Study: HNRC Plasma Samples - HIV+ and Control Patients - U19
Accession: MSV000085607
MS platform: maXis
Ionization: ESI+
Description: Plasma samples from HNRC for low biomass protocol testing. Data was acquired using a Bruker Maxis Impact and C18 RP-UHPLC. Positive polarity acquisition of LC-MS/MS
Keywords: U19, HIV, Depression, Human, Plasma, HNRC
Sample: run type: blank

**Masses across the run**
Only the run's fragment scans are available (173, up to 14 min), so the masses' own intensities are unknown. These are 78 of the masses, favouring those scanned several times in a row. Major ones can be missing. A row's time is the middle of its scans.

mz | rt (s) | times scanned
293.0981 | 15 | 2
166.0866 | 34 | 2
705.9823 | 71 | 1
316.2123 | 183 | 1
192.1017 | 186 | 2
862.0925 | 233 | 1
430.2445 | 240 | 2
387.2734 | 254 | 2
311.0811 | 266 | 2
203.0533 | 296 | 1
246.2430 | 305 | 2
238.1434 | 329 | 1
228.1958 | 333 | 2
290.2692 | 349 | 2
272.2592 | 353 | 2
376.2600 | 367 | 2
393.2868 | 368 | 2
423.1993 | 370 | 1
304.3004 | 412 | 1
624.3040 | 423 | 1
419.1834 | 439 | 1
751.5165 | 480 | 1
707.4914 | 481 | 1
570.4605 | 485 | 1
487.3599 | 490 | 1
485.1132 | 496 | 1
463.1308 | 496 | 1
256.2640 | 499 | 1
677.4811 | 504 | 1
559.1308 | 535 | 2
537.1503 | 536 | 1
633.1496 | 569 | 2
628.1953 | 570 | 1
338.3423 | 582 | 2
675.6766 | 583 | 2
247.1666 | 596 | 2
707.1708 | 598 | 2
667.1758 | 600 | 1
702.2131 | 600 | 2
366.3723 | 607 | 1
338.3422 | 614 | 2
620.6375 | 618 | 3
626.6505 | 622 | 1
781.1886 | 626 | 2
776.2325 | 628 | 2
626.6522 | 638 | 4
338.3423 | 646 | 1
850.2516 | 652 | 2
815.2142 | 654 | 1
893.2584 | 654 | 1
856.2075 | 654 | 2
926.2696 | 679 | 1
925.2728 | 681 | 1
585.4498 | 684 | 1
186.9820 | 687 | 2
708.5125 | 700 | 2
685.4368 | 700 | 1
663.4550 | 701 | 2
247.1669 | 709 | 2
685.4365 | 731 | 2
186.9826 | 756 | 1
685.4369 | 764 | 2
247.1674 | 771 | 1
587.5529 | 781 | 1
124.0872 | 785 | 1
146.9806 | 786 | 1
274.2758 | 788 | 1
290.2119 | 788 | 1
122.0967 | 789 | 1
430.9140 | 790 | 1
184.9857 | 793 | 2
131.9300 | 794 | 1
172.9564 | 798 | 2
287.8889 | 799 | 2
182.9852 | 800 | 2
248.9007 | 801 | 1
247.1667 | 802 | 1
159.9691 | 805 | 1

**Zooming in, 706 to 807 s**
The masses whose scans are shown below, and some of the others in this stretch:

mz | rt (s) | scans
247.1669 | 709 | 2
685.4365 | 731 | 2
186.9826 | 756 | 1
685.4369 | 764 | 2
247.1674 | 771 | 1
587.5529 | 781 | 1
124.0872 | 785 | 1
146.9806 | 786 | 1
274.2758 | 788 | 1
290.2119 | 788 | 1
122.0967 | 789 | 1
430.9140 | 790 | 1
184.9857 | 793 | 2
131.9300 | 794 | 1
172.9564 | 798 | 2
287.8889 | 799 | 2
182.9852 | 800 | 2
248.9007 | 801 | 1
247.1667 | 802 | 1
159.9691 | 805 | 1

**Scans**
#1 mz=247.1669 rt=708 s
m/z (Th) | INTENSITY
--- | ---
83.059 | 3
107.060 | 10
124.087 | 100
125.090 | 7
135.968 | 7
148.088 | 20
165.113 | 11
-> Ion formula probably C12H19N6+. Estimated probability 0.74.
Annotated peaks: 107.060 = C6H7N2+ (loss of C6H12N4); 124.087 = C6H10N3+ (loss of C6H9N3); 148.088 = C8H10N3+ (loss of C4H9N3); 165.113 = C8H13N4+ (loss of C4H6N2)

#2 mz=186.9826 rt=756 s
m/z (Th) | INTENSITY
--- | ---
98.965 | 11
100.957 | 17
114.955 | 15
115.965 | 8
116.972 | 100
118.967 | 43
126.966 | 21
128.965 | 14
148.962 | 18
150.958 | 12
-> Reads as inorganic or metal-containing ion. Estimated probability 0.80.

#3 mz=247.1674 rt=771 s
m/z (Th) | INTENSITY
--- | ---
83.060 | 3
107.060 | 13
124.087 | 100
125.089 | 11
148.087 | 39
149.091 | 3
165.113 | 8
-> Ion formula probably C12H19N6+. Estimated probability 0.74.
Annotated peaks: 107.060 = C6H7N2+ (loss of C6H12N4); 124.087 = C6H10N3+ (loss of C6H9N3); 148.087 = C8H10N3+ (loss of C4H9N3); 165.113 = C8H13N4+ (loss of C4H6N2)

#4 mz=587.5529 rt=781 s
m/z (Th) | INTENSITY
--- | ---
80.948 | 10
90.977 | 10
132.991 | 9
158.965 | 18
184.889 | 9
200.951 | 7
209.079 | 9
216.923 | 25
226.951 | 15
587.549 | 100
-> Reads as inorganic or metal-containing ion. Estimated probability 0.80.

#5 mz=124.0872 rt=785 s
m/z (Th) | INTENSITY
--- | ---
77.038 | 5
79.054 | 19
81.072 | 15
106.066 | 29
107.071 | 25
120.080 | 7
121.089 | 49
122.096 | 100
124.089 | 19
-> Ion formula probably C6H10N3+. This scan alone may not settle the call. Some main peaks are unassigned, so the spectrum may be mixed.

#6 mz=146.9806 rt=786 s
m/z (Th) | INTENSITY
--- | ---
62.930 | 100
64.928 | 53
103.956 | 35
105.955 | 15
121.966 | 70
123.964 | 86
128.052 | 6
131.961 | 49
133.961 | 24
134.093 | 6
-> Reads as inorganic or metal-containing ion. Estimated probability 0.80.

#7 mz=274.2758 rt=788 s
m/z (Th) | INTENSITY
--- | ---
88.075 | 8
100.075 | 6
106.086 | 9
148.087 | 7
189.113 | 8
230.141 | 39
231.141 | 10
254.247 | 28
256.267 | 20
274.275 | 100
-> Ion formula C16H36NO2+; adduct and structure open.

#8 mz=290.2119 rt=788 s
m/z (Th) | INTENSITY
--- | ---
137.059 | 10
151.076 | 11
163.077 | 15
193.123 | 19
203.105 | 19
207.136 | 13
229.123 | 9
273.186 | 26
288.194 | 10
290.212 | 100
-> Ion formula C18H28NO2+; adduct and structure open. This scan alone may not settle the call.

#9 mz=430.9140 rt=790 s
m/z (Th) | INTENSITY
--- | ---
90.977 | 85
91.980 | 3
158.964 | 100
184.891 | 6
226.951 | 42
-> Reads as salt cluster ion. Estimated probability 0.84.

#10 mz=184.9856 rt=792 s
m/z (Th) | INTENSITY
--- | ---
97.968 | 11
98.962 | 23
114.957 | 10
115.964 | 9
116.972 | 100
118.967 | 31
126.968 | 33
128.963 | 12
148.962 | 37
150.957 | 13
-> Reads as inorganic or metal-containing ion. Estimated probability 0.80.

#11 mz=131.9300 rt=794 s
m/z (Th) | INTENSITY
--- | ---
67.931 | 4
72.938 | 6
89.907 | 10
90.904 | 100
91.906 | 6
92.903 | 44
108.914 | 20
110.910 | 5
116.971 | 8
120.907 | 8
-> Reads as inorganic or metal-containing ion. Estimated probability 0.80.

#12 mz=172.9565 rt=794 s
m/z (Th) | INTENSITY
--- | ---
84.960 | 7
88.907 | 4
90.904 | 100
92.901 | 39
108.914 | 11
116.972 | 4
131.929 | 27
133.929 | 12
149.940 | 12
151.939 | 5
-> Reads as inorganic or metal-containing ion. Estimated probability 0.80.

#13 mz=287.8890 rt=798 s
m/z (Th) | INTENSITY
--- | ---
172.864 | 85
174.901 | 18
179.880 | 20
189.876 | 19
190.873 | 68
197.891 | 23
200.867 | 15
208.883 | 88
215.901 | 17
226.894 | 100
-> Reads as inorganic or metal-containing ion. Estimated probability 0.80.

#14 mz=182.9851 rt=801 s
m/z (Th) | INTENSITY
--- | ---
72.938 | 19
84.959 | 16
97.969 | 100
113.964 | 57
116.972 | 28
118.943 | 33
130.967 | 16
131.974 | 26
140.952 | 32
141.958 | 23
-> Reads as inorganic or metal-containing ion. Estimated probability 0.80.

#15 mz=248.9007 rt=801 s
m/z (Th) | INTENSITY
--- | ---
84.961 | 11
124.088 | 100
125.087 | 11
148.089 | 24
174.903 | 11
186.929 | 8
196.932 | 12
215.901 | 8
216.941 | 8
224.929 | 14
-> Reads as inorganic or metal-containing ion. This scan alone may not settle the call. Estimated probability 0.77.

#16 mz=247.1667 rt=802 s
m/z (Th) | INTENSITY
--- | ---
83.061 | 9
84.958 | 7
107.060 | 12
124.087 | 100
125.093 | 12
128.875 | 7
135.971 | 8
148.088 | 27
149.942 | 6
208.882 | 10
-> Ion formula probably C12H19N6+. Estimated probability 0.74.
Annotated peaks: 83.061 = C4H7N2+ (loss of C8H12N4); 107.060 = C6H7N2+ (loss of C6H12N4); 124.087 = C6H10N3+ (loss of C6H9N3); 148.088 = C8H10N3+ (loss of C4H9N3)

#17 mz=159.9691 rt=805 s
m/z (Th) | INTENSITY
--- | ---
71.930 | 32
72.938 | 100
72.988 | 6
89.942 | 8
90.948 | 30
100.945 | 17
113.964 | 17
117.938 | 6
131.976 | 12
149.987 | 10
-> Reads as inorganic or metal-containing ion. Estimated probability 0.80.

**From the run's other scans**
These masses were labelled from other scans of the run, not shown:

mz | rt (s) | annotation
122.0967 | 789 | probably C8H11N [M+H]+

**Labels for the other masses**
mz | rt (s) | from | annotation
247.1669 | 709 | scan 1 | tentatively C12H19N6+
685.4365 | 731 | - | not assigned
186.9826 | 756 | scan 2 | probably an inorganic or metal-containing ion
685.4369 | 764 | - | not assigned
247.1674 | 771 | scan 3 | tentatively C12H19N6+
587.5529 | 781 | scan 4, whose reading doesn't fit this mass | not assigned
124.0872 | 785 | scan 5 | tentatively C6H10N3+ (the spectrum may be mixed)
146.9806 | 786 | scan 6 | probably an inorganic or metal-containing ion
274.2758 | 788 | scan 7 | probably C16H36NO2+
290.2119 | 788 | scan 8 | probably C18H28NO2+
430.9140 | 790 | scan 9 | probably a salt cluster ion
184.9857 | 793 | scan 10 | probably an inorganic or metal-containing ion
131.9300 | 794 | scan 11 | probably an inorganic or metal-containing ion
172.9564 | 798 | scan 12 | probably an inorganic or metal-containing ion
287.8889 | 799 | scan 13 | probably an inorganic or metal-containing ion
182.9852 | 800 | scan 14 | probably an inorganic or metal-containing ion
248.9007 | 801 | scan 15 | probably an inorganic or metal-containing ion
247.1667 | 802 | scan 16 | tentatively C12H19N6+
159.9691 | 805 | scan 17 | probably an inorganic or metal-containing ion